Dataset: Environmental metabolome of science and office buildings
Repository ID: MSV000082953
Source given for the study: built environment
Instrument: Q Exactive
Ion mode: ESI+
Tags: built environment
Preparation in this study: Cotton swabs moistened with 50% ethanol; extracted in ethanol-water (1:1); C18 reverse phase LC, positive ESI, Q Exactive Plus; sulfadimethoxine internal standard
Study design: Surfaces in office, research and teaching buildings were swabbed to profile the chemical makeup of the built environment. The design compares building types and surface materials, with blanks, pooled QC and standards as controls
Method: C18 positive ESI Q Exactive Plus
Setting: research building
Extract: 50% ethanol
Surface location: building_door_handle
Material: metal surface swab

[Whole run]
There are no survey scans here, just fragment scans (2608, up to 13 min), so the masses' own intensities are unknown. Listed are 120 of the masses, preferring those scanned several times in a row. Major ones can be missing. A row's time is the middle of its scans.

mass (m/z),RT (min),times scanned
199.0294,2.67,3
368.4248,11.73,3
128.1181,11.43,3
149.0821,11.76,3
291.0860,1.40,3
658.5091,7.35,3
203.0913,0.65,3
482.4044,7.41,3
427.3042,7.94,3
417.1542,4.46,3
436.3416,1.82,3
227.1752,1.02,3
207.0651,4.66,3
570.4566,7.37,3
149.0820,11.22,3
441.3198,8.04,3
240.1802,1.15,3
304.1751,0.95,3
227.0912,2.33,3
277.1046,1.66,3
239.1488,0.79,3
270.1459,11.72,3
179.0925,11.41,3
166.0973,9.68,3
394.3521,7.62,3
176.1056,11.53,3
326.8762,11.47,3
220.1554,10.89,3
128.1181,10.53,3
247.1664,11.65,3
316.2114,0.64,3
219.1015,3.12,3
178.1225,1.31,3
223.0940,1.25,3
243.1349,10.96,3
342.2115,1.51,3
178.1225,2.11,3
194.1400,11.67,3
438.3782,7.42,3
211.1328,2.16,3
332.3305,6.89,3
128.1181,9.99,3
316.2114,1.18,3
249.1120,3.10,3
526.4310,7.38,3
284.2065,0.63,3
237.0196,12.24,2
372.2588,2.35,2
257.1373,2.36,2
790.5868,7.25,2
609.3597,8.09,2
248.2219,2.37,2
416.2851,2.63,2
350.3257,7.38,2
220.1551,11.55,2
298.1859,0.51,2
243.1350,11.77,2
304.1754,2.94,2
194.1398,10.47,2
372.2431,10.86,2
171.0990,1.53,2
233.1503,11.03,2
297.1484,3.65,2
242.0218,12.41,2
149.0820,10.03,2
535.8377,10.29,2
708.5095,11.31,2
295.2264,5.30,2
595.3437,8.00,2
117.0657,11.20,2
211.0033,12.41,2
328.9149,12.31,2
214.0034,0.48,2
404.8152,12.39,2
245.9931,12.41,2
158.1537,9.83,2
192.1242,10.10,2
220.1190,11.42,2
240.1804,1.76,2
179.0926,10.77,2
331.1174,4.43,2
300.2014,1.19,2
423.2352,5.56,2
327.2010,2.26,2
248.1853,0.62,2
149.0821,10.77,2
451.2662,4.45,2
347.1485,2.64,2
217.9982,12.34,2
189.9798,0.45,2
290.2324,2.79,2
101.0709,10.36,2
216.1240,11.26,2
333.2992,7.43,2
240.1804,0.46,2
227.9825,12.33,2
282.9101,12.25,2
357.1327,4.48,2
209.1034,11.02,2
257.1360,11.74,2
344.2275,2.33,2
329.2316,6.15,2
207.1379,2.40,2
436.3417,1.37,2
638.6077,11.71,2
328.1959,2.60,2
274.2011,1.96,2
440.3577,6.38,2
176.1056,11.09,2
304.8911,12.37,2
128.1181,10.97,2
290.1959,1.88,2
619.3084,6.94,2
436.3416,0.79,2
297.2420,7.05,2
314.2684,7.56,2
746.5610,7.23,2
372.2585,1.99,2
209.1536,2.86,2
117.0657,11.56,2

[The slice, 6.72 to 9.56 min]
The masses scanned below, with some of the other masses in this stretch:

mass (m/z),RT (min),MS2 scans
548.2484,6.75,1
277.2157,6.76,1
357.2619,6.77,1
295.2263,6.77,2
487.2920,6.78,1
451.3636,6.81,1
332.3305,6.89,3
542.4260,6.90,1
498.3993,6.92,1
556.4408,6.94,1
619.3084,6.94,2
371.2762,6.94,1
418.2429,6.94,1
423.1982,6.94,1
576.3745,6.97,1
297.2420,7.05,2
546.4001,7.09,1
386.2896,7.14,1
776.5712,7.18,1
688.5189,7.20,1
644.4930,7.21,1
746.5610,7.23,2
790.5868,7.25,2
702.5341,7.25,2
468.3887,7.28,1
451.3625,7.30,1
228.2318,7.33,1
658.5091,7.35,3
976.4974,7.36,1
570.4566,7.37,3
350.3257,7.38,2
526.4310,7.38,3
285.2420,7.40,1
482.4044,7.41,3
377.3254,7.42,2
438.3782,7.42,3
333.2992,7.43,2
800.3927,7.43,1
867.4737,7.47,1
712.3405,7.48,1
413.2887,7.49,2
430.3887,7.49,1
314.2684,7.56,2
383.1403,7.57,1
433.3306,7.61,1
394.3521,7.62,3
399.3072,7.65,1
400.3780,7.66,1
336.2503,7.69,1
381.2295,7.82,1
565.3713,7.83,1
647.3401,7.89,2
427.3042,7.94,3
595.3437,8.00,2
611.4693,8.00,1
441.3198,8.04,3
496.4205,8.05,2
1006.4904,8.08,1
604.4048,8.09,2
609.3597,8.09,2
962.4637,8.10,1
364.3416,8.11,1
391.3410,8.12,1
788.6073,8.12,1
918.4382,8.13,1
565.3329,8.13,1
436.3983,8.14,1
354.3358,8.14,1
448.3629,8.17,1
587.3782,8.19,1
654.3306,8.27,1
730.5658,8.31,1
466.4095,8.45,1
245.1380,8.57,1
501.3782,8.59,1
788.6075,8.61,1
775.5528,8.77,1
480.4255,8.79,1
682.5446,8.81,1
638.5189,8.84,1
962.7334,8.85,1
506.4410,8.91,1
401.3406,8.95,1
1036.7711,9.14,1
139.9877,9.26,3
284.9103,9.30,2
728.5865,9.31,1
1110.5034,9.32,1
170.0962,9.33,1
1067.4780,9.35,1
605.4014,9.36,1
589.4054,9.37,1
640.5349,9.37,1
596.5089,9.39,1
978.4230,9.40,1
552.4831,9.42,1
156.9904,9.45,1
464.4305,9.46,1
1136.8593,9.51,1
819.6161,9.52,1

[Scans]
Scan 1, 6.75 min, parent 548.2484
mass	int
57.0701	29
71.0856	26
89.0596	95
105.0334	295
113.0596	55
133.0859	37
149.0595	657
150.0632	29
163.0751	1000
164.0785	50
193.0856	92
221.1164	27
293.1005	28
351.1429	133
Likely formula C28H34O10 ([M+NH4]+, ion C28H38NO10+). Class: Benzene and substituted derivatives.
Peak assignments:
351.1429 C18H23O7+
193.0856 C11H13O3+
163.0751 C10H11O2+
149.0595 C9H9O2+
113.0596 C6H9O2+
105.0334 C7H5O+
89.0596 C4H9O2+

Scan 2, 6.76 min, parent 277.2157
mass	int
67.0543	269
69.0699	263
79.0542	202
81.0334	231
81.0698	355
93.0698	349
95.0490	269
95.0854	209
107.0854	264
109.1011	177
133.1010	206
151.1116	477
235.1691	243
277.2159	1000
Composition C18H29O2+; not identified further.
Peak assignments:
277.2159 C18H29O2+ precursor
235.1691 C15H23O2+ (C3H6 lost)
151.1116 C10H15O+
133.1010 C10H13+
109.1011 C8H13+
107.0854 C8H11+
95.0854 C7H11+
95.0490 C6H7O+
93.0698 C7H9+
81.0698 C6H9+
81.0334 C5H5O+
79.0542 C6H7+
69.0699 C5H9+
67.0543 C5H7+

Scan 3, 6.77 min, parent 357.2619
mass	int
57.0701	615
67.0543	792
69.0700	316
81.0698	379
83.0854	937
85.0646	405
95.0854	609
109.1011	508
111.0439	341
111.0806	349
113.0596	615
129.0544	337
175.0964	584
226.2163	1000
Best ion formula, uncertain: C20H37O5+. Another ion of the same compound would help confirm this.
Peak assignments:
175.0964 C8H15O4+
129.0544 C6H9O3+
113.0596 C6H9O2+
111.0806 C7H11O+
111.0439 C6H7O2+
109.1011 C8H13+
95.0854 C7H11+
85.0646 C5H9O+
83.0854 C6H11+
81.0698 C6H9+
69.0700 C5H9+
67.0543 C5H7+
57.0701 C4H9+

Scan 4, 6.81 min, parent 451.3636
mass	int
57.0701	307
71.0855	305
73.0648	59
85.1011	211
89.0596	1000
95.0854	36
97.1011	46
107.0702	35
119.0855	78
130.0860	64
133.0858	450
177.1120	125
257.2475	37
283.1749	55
Composition C24H51O7+; not identified further.
Peak assignments:
283.1749 C12H27O7+
119.0855 C9H11+
97.1011 C7H13+
85.1011 C6H13+
73.0648 C4H9O+
71.0855 C5H11+
57.0701 C4H9+

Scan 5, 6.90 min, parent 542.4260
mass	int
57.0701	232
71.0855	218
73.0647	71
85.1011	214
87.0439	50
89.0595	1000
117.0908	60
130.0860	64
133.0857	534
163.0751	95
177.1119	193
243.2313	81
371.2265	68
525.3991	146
Composition C27H60NO9+; not identified further. Class: Organooxygen compounds.
Peak assignments:
525.3991 C27H57O9+ (NH3 lost)
371.2265 C16H35O9+
243.2313 C15H31O2+
177.1119 C8H17O4+
163.0751 C10H11O2+
133.0857 C6H13O3+
117.0908 C6H13O2+
89.0595 C4H9O2+
87.0439 C4H7O2+
85.1011 C6H13+
73.0647 C4H9O+
71.0855 C5H11+
57.0701 C4H9+

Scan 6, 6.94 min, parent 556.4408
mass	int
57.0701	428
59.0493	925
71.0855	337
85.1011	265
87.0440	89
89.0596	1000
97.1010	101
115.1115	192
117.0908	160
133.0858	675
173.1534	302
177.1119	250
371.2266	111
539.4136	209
Composition C28H62NO9+; not identified further. Class: Organooxygen compounds.
Peak assignments:
539.4136 C28H59O9+ (NH3 lost)
371.2266 C16H35O9+
177.1119 C8H17O4+
173.1534 C10H21O2+
133.0858 C6H13O3+
117.0908 C6H13O2+
115.1115 C7H15O+
97.1010 C7H13+
89.0596 C4H9O2+
87.0440 C4H7O2+
85.1011 C6H13+
71.0855 C5H11+
59.0493 C3H7O+
57.0701 C4H9+

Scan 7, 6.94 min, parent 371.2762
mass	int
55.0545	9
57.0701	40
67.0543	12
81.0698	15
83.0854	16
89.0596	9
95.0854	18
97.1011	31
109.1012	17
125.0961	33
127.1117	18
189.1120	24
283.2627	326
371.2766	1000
Likely formula C19H40O5 ([M+Na]+, ion C19H40NaO5+). Class: Organooxygen compounds. Another ion of the same compound would help confirm this.
Peak assignments:
371.2766 C19H40NaO5+ precursor
283.2627 C18H35O2+
189.1120 C9H17O4+
127.1117 C8H15O+
125.0961 C8H13O+
109.1012 C8H13+
97.1011 C7H13+
95.0854 C7H11+
83.0854 C6H11+
81.0698 C6H9+
57.0701 C4H9+

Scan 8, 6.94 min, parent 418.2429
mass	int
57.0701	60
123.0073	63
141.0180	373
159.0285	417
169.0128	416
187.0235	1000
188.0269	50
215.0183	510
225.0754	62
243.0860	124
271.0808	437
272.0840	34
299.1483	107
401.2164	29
Likely formula C20H32O8 ([M+NH4]+, ion C20H36NO8+).
Peak assignments:
299.1483 C15H23O6+
243.0860 C11H15O6+
225.0754 C11H13O5+
215.0183 C8H7O7+
187.0235 C7H7O6+
169.0128 C7H5O5+
159.0285 C6H7O5+
141.0180 C6H5O4+
57.0701 C4H9+

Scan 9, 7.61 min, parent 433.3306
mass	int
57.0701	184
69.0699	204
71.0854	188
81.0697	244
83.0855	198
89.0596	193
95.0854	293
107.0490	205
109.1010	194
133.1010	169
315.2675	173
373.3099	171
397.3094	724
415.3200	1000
Composition C27H45O4+; not identified further.
Peak assignments:
415.3200 C27H43O3+ (H2O lost)
397.3094 C27H41O2+ (2 H2O lost)
373.3099 C25H41O2+ (C2H4O2 lost)
315.2675 C22H35O+
133.1010 C10H13+
109.1010 C8H13+
107.0490 C7H7O+
95.0854 C7H11+
83.0855 C6H11+
81.0697 C6H9+
71.0854 C5H11+
69.0699 C5H9+
57.0701 C4H9+

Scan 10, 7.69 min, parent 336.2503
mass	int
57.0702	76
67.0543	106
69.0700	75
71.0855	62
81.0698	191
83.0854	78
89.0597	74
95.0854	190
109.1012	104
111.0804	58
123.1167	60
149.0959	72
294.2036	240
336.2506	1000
Tentatively 2-(pentadecanoylamino)propanoic acid, CCCCCCCCCCCCCCC(=O)NC(C)C(=O)O or a related isomer (C18H35NO3, [M+Na]+). Class: Carboxylic acids and derivatives. Another ion of the same compound would help confirm this.
Peak assignments:
336.2506 C18H35NNaO3+ precursor
294.2036 C15H29NNaO3+ (C3H6 lost)
149.0959 C10H13O+
123.1167 C9H15+
111.0804 C7H11O+
109.1012 C8H13+
95.0854 C7H11+
83.0854 C6H11+
81.0698 C6H9+
71.0855 C5H11+
69.0700 C5H9+
67.0543 C5H7+
57.0702 C4H9+

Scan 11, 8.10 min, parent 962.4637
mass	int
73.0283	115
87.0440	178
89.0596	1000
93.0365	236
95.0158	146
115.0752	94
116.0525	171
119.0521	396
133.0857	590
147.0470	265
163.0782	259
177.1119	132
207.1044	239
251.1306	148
Small ions: 133.0857 C6H13O3+, 115.0752 C6H11O2+, 89.0596 C4H9O2+, 87.0440 C4H7O2+, 73.0283 C3H5O2+. Possible markers: 133.0857 (polyethylene glycol unit), 89.0596 (polyethylene glycol unit). No confident formula. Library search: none.

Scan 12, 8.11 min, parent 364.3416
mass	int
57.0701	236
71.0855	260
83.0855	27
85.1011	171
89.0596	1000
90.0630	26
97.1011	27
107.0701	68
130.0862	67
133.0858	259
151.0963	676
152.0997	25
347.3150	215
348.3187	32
Tentatively 2-[2-(2-tetradecoxyethoxy)ethoxy]ethanol, CCCCCCCCCCCCCCOCCOCCOCCO or a related isomer (C20H42O4, [M+NH4]+). Class: Organooxygen compounds.
Peak assignments:
347.3150 C20H43O4+ (NH3 lost)
151.0963 C6H15O4+
107.0701 C4H11O3+
85.1011 C6H13+
71.0855 C5H11+
57.0701 C4H9+

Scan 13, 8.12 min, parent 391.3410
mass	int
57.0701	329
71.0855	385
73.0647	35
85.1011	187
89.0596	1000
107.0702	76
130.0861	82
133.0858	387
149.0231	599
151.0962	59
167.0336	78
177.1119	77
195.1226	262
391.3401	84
Tentatively 2-[2-[2-(2-tetradecoxyethoxy)ethoxy]ethoxy]ethanol, CCCCCCCCCCCCCCOCCOCCOCCOCCO or a related isomer (C22H46O5, [M+H]+). Class: Organooxygen compounds.
Peak assignments:
391.3401 C22H47O5+ precursor
195.1226 C8H19O5+
151.0962 C6H15O4+
107.0702 C4H11O3+
85.1011 C6H13+
71.0855 C5H11+
57.0701 C4H9+

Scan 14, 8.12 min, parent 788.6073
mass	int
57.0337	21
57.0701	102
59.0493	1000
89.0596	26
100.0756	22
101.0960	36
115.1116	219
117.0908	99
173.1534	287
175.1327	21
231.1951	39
Likely formula C40H82O13 ([M+NH4]+, ion C40H86NO13+). Class: Organooxygen compounds.
Peak assignments:
173.1534 C10H21O2+
117.0908 C6H13O2+
115.1116 C7H15O+
59.0493 C3H7O+
57.0701 C4H9+
Candidates for C40H82O13 [M+NH4]+, with the chance of each:
CCCCOCC(C)OCC(C)OCC(C)OCC(C)OCC(C)OCC(C)OCC(C)OCC(C)OCC(C)OCC(C)OCC(C)OCC(C)O (0.40)
CCCCOC(C)COC(C)COC(C)COC(C)COC(C)COC(C)COC(C)COC(C)COC(C)COC(C)COC(C)COC(C)CO (0.26)
something else (0.34)

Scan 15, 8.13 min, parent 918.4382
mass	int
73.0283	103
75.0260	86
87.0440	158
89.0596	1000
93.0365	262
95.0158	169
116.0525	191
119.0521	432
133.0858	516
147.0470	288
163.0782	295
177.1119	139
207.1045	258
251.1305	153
Small ions: 133.0858 C6H13O3+, 89.0596 C4H9O2+, 87.0440 C4H7O2+, 73.0283 C3H5O2+. Possible markers: 133.0858 (polyethylene glycol unit), 89.0596 (polyethylene glycol unit). No confident formula. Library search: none.

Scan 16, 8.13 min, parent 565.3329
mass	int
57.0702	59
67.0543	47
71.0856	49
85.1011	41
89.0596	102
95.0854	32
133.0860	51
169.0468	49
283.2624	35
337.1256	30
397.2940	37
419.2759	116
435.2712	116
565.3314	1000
Precursor loses C6H10O4 to 419.2759. Small ions: 133.0860 C6H13O3+, 95.0854 C7H11+, 89.0596 C4H9O2+, 85.1011 C6H13+, 71.0856 C5H11+, 67.0543 C5H7+, 57.0702 C4H9+. Possible markers: 133.0860 (polyethylene glycol unit), 89.0596 (polyethylene glycol unit). No confident formula. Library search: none.

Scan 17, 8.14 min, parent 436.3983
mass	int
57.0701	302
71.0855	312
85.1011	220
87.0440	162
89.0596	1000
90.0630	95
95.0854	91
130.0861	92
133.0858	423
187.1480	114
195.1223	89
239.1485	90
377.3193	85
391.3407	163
Likely formula C24H50O5 ([M+NH4]+, ion C24H54NO5+).
Peak assignments:
391.3407 C22H47O5+ (C2H7N lost)
195.1223 C8H19O5+
187.1480 C14H19+
95.0854 C7H11+
87.0440 C4H7O2+
85.1011 C6H13+
71.0855 C5H11+
57.0701 C4H9+
Candidates for C24H50O5 [M+NH4]+, with the chance of each:
2-[2-[2-(2-hexadecoxyethoxy)ethoxy]ethoxy]ethanol, CCCCCCCCCCCCCCCCOCCOCCOCCOCCO (0.49)
something else (0.51)

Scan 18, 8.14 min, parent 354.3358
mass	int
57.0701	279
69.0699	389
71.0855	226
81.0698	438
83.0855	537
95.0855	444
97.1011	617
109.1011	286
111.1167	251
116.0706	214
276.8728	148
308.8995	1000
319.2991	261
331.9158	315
Composition C22H44NO2+; not identified further.
Peak assignments:
319.2991 C22H39O+ (H2O + NH3 lost)
116.0706 C5H10NO2+
111.1167 C8H15+
109.1011 C8H13+
97.1011 C7H13+
95.0855 C7H11+
83.0855 C6H11+
81.0698 C6H9+
71.0855 C5H11+
69.0699 C5H9+
57.0701 C4H9+

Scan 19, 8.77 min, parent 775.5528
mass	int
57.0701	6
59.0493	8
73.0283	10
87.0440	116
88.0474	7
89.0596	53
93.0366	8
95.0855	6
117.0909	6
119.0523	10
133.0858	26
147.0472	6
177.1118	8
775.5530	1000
Likely formula C40H80O12 ([M+Na]+, ion C40H80NaO12+). Another ion of the same compound would help confirm this.
Peak assignments:
775.5530 C40H80NaO12+ precursor
177.1118 C8H17O4+
133.0858 C6H13O3+
117.0909 C6H13O2+
95.0855 C7H11+
89.0596 C4H9O2+
87.0440 C4H7O2+
73.0283 C3H5O2+
59.0493 C3H7O+
57.0701 C4H9+

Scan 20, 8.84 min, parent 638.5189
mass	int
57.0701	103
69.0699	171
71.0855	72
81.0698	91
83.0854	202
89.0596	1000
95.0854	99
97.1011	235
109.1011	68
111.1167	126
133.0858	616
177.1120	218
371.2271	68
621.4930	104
Composition C34H72NO9+; not identified further. Class: Organooxygen compounds.
Peak assignments:
621.4930 C34H69O9+ (NH3 lost)
371.2271 C16H35O9+
111.1167 C8H15+
109.1011 C8H13+
97.1011 C7H13+
95.0854 C7H11+
83.0854 C6H11+
81.0698 C6H9+
71.0855 C5H11+
69.0699 C5H9+
57.0701 C4H9+

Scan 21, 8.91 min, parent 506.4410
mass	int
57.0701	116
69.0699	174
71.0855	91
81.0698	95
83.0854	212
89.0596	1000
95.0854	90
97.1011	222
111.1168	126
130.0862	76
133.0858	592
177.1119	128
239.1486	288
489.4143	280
Composition C28H60NO6+; not identified further. Class: Organooxygen compounds.
Peak assignments:
489.4143 C28H57O6+ (NH3 lost)
239.1486 C10H23O6+
111.1168 C8H15+
97.1011 C7H13+
95.0854 C7H11+
83.0854 C6H11+
81.0698 C6H9+
71.0855 C5H11+
69.0699 C5H9+
57.0701 C4H9+

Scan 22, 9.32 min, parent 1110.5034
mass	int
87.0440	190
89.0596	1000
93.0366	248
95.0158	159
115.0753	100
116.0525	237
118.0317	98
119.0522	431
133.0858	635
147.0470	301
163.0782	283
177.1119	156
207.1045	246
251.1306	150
Small ions: 133.0858 C6H13O3+, 115.0753 C6H11O2+, 89.0596 C4H9O2+, 87.0440 C4H7O2+. Possible markers: 133.0858 (polyethylene glycol unit), 89.0596 (polyethylene glycol unit). No confident formula. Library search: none.

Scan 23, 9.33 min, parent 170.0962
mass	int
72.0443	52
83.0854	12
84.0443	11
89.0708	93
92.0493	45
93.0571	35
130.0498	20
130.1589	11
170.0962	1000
Composition C12H12N+; not identified further. Possibly formed in the source.

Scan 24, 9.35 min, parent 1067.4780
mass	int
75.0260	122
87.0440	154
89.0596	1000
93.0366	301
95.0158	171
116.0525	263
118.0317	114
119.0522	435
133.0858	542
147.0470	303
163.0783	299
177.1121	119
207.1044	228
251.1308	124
Small ions: 133.0858 C6H13O3+, 89.0596 C4H9O2+, 87.0440 C4H7O2+. Possible markers: 133.0858 (polyethylene glycol unit), 89.0596 (polyethylene glycol unit). No confident formula. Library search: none.

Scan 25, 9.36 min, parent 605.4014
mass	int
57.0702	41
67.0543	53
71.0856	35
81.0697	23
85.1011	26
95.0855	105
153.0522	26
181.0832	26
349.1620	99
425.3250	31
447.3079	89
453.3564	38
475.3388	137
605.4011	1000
Best ion formula, uncertain: C33H58NaO8+.
Peak assignments:
605.4011 C33H58NaO8+ precursor
475.3388 C27H48NaO5+
447.3079 C25H44NaO5+
349.1620 C17H26NaO6+
181.0832 C8H14NaO3+
153.0522 C6H10NaO3+
95.0855 C7H11+
85.1011 C6H13+
81.0697 C6H9+
71.0856 C5H11+
67.0543 C5H7+
57.0702 C4H9+

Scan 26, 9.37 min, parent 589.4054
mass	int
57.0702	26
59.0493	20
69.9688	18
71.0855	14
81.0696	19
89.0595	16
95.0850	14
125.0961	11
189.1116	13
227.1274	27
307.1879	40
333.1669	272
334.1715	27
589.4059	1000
Small ions: 95.0850 C7H11+, 89.0595 C4H9O2+, 81.0696 C6H9+, 71.0855 C5H11+, 59.0493 C3H7O+, 57.0702 C4H9+. Candidate ion formulas, none certain: C33H58NaO7+, score 0.11. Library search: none.

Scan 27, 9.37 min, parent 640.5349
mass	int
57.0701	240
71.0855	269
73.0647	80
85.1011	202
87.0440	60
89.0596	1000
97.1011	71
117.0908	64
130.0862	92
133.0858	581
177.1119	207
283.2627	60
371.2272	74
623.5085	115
Tentatively CCCCCCCCCCCCCCCCCCOCCOCCOCCOCCOCCOCCOCCOCCO or a related isomer (C34H70O9, [M+NH4]+). Class: Organooxygen compounds.
Peak assignments:
623.5085 C34H71O9+ (NH3 lost)
371.2272 C16H35O9+
283.2627 C18H35O2+
117.0908 C6H13O2+
97.1011 C7H13+
87.0440 C4H7O2+
85.1011 C6H13+
73.0647 C4H9O+
71.0855 C5H11+
57.0701 C4H9+

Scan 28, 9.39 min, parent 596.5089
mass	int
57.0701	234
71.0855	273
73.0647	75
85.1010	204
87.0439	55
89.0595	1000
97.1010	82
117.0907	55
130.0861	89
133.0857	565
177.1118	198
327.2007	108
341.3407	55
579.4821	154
Tentatively CCCCCCCCCCCCCCCCCCOCCOCCOCCOCCOCCOCCOCCO or a related isomer (C32H66O8, [M+NH4]+). Class: Organooxygen compounds.
Peak assignments:
579.4821 C32H67O8+ (NH3 lost)
327.2007 C14H31O8+
117.0907 C6H13O2+
97.1010 C7H13+
87.0439 C4H7O2+
85.1010 C6H13+
73.0647 C4H9O+
71.0855 C5H11+
57.0701 C4H9+

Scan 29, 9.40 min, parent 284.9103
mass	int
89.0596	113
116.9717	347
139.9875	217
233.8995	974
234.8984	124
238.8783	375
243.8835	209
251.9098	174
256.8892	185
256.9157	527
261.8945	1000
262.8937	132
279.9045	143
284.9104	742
Reads as inorganic or metal-containing ion.

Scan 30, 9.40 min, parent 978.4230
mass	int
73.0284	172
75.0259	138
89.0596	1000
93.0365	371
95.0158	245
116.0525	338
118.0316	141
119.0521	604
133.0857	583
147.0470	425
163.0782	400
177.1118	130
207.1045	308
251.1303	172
Small ions: 133.0857 C6H13O3+, 89.0596 C4H9O2+, 73.0284 C3H5O2+. Possible markers: 133.0857 (polyethylene glycol unit), 89.0596 (polyethylene glycol unit). No confident formula. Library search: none.

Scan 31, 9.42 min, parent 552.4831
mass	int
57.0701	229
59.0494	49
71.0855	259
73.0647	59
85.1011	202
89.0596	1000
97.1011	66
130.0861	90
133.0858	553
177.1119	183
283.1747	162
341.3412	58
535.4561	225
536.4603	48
Tentatively CCCCCCCCCCCCCCCCCCOCCOCCOCCOCCOCCOCCO or a related isomer (C30H62O7, [M+NH4]+). Class: Organooxygen compounds.
Peak assignments:
535.4561 C30H63O7+ (NH3 lost)
283.1747 C12H27O7+
97.1011 C7H13+
85.1011 C6H13+
73.0647 C4H9O+
71.0855 C5H11+
59.0494 C3H7O+
57.0701 C4H9+

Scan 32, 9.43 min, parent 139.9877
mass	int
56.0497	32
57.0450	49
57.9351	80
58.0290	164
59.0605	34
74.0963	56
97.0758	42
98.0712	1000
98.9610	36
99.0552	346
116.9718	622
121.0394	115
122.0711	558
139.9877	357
No confident formula. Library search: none.

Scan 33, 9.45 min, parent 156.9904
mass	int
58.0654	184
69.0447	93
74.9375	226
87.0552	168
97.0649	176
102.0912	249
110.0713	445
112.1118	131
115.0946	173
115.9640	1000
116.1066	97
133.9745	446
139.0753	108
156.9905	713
No confident formula. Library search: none.

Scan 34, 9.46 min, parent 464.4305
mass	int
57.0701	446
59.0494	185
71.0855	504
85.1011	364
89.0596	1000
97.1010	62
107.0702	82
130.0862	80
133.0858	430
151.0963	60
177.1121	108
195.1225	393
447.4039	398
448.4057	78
Tentatively 2-[2-[2-(2-octadecoxyethoxy)ethoxy]ethoxy]ethanol, CCCCCCCCCCCCCCCCCCOCCOCCOCCOCCO or a related isomer (C26H54O5, [M+NH4]+). Class: Organooxygen compounds.
Peak assignments:
447.4039 C26H55O5+ (NH3 lost)
195.1225 C8H19O5+
151.0963 C6H15O4+
107.0702 C4H11O3+
97.1010 C7H13+
85.1011 C6H13+
71.0855 C5H11+
59.0494 C3H7O+
57.0701 C4H9+
Candidates for C26H54O5 [M+NH4]+, with the chance of each:
2-[2-[2-(2-octadecoxyethoxy)ethoxy]ethoxy]ethanol, CCCCCCCCCCCCCCCCCCOCCOCCOCCOCCO (0.42)
something else (0.58)

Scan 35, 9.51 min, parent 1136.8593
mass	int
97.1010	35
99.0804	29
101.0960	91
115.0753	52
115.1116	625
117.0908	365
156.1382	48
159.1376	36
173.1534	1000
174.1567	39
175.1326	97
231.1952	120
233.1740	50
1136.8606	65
Small ions: 173.1534 C10H21O2+, 117.0908 C6H13O2+, 115.1116 C7H15O+, 115.0753 C6H11O2+, 101.0960 C6H13O+. No confident formula. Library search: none.

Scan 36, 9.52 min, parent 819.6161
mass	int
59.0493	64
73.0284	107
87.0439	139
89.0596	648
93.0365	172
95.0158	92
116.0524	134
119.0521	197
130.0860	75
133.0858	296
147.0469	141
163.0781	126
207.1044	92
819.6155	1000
Best ion formula, uncertain: C43H88NaO12+. Another ion of the same compound would help confirm this.
Peak assignments:
819.6155 C43H88NaO12+ precursor
87.0439 C4H7O2+
73.0284 C3H5O2+
59.0493 C3H7O+

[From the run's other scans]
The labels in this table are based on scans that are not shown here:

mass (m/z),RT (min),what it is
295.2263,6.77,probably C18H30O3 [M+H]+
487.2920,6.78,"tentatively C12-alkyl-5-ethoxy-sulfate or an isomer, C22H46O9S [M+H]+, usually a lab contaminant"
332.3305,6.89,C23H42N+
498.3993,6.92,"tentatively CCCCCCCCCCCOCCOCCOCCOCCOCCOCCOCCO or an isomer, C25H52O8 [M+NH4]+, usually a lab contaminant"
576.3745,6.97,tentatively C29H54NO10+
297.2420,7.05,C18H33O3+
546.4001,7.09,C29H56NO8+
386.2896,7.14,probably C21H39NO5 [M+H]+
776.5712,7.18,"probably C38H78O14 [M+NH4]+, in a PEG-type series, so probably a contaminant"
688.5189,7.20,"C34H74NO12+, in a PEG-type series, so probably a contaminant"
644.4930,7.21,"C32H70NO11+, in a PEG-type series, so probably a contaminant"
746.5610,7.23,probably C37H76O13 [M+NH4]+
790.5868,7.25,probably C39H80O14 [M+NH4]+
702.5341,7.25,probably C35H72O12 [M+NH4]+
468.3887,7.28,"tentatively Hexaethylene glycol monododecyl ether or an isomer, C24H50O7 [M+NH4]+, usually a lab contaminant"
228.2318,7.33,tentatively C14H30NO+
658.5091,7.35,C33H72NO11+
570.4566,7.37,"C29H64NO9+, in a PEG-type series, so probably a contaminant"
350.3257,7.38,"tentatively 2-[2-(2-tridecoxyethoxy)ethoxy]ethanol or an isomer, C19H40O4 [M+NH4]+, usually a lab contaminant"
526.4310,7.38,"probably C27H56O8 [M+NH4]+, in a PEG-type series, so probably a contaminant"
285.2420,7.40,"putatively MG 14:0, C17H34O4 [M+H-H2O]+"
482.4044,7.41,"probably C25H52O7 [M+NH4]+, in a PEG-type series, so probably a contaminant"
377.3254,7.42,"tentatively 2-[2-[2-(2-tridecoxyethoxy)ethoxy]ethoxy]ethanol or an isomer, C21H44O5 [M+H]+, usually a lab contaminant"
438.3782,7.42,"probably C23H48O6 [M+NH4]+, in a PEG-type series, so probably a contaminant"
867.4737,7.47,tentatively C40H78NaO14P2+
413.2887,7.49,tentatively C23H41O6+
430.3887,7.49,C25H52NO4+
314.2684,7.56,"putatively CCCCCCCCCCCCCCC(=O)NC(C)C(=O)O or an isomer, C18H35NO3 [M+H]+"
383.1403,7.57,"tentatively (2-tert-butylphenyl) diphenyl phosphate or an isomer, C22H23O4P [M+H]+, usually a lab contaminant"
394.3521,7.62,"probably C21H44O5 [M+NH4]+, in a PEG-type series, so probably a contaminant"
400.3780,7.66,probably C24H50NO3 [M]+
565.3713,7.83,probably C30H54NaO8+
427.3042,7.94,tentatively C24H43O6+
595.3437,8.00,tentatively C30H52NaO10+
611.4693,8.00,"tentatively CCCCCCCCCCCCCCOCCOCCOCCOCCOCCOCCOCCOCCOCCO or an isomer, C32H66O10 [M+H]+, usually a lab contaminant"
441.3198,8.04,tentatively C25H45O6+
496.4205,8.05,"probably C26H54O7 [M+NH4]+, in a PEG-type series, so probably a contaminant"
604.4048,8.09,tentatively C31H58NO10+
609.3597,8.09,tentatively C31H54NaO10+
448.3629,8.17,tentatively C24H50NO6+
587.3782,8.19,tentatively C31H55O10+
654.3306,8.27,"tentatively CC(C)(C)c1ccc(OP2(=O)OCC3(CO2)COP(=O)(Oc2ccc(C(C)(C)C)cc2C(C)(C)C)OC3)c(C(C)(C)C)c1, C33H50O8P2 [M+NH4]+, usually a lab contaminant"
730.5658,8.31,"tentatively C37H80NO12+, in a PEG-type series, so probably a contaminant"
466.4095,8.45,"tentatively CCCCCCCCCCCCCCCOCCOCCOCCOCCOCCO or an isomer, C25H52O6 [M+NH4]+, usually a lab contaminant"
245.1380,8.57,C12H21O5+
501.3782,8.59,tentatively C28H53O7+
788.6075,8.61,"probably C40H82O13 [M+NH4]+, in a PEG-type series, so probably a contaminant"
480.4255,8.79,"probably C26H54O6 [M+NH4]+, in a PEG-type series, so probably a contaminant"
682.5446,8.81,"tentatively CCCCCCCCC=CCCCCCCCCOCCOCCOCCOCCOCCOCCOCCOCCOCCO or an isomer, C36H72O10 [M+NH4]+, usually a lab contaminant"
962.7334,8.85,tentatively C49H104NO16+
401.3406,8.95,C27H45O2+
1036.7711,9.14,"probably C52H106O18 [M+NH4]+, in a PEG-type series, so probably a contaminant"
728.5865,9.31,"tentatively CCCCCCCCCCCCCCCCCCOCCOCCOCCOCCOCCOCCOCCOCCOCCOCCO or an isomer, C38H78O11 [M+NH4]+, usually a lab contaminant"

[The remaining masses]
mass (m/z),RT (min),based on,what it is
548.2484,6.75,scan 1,probably C28H34O10 [M+NH4]+
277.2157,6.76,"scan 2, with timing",probably [M+H-H2O]+ of the molecule that gives 295.2263 (C18H30O3)
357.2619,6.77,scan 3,tentatively C20H37O5+
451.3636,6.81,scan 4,C24H51O7+
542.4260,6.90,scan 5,C27H60NO9+
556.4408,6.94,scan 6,"C28H62NO9+, in a PEG-type series, so probably a contaminant"
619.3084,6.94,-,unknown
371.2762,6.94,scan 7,probably C19H40O5 [M+Na]+
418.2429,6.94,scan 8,probably C20H32O8 [M+NH4]+
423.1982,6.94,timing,probably [M+Na]+ of the molecule that gives 418.2429 (C20H32O8)
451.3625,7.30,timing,"probably [M+H]+ of the molecule that gives 468.3887 (tentatively Hexaethylene glycol monododecyl ether or an isomer), usually a lab contaminant"
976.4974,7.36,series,"likely a PEG-type polymer or detergent, one of a series with steps of C2H4O"
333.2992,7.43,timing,"probably [M+H]+ of the molecule that gives 350.3257 (tentatively 2-[2-(2-tridecoxyethoxy)ethoxy]ethanol or an isomer), usually a lab contaminant"
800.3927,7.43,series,"likely a PEG-type polymer or detergent, one of a series with steps of C2H4O"
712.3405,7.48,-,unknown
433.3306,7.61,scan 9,C27H45O4+
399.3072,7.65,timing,"probably [M+Na]+ of the molecule that gives 394.3521 (C21H44O5), in a PEG-type series, so probably a contaminant"
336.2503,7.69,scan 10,"tentatively 2-(pentadecanoylamino)propanoic acid or an isomer, C18H35NO3 [M+Na]+"
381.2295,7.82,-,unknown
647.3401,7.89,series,"likely a PEG-type polymer or detergent, one of a series with steps of C2H4O"
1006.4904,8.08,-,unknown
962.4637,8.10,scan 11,unknown
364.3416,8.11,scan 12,"tentatively 2-[2-(2-tetradecoxyethoxy)ethoxy]ethanol or an isomer, C20H42O4 [M+NH4]+, usually a lab contaminant"
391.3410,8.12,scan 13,"tentatively 2-[2-[2-(2-tetradecoxyethoxy)ethoxy]ethoxy]ethanol or an isomer, C22H46O5 [M+H]+, usually a lab contaminant"
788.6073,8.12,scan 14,probably C40H82O13 [M+NH4]+
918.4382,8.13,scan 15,unknown
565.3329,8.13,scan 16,unknown
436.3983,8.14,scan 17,probably C24H50O5 [M+NH4]+
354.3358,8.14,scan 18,C22H44NO2+
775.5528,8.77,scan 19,probably C40H80O12 [M+Na]+
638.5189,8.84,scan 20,"C34H72NO9+, in a PEG-type series, so probably a contaminant"
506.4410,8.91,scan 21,"C28H60NO6+, in a PEG-type series, so probably a contaminant"
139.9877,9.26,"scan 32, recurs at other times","unknown (perhaps background, or a peak's tail)"
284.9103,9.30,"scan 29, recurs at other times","probably an inorganic or metal-containing ion (perhaps background, or a peak's tail)"
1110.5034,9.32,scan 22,unknown
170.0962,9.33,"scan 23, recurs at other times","probably C12H12N+ (perhaps background, or a peak's tail)"
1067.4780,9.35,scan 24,unknown
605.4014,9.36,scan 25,tentatively C33H58NaO8+
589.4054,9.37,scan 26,unknown
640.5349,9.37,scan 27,"tentatively CCCCCCCCCCCCCCCCCCOCCOCCOCCOCCOCCOCCOCCOCCO or an isomer, C34H70O9 [M+NH4]+, usually a lab contaminant"
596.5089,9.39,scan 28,"tentatively CCCCCCCCCCCCCCCCCCOCCOCCOCCOCCOCCOCCOCCO or an isomer, C32H66O8 [M+NH4]+, usually a lab contaminant"
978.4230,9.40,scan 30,unknown
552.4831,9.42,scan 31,"tentatively CCCCCCCCCCCCCCCCCCOCCOCCOCCOCCOCCOCCO or an isomer, C30H62O7 [M+NH4]+, usually a lab contaminant"
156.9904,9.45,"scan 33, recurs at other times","unknown (perhaps background, or a peak's tail)"
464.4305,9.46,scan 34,"tentatively 2-[2-[2-(2-octadecoxyethoxy)ethoxy]ethoxy]ethanol or an isomer, C26H54O5 [M+NH4]+, usually a lab contaminant"
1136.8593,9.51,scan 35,unknown
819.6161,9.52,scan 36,tentatively C43H88NaO12+

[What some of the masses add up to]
- At 6.77 min, 2 masses probably come from one molecule, C18H30O3: 295.2263 [M+H]+ and 277.2157 [M+H-H2O]+.
- At 6.94 min, 2 masses probably come from one molecule, C20H32O8: 418.2429 [M+NH4]+ and 423.1982 [M+Na]+.
- At 7.28 min, 2 masses probably come from one molecule, tentatively Hexaethylene glycol monododecyl ether or an isomer (C24H50O7), usually a lab contaminant: 468.3887 [M+NH4]+ and 451.3625 [M+H]+.
- At 7.38 min, 2 masses probably come from one molecule, tentatively 2-[2-(2-tridecoxyethoxy)ethoxy]ethanol or an isomer (C19H40O4), usually a lab contaminant: 350.3257 [M+NH4]+ and 333.2992 [M+H]+.
- At 7.62 min, 2 masses probably come from one molecule, C21H44O5, in a PEG-type series, so probably a contaminant: 394.3521 [M+NH4]+ and 399.3072 [M+Na]+.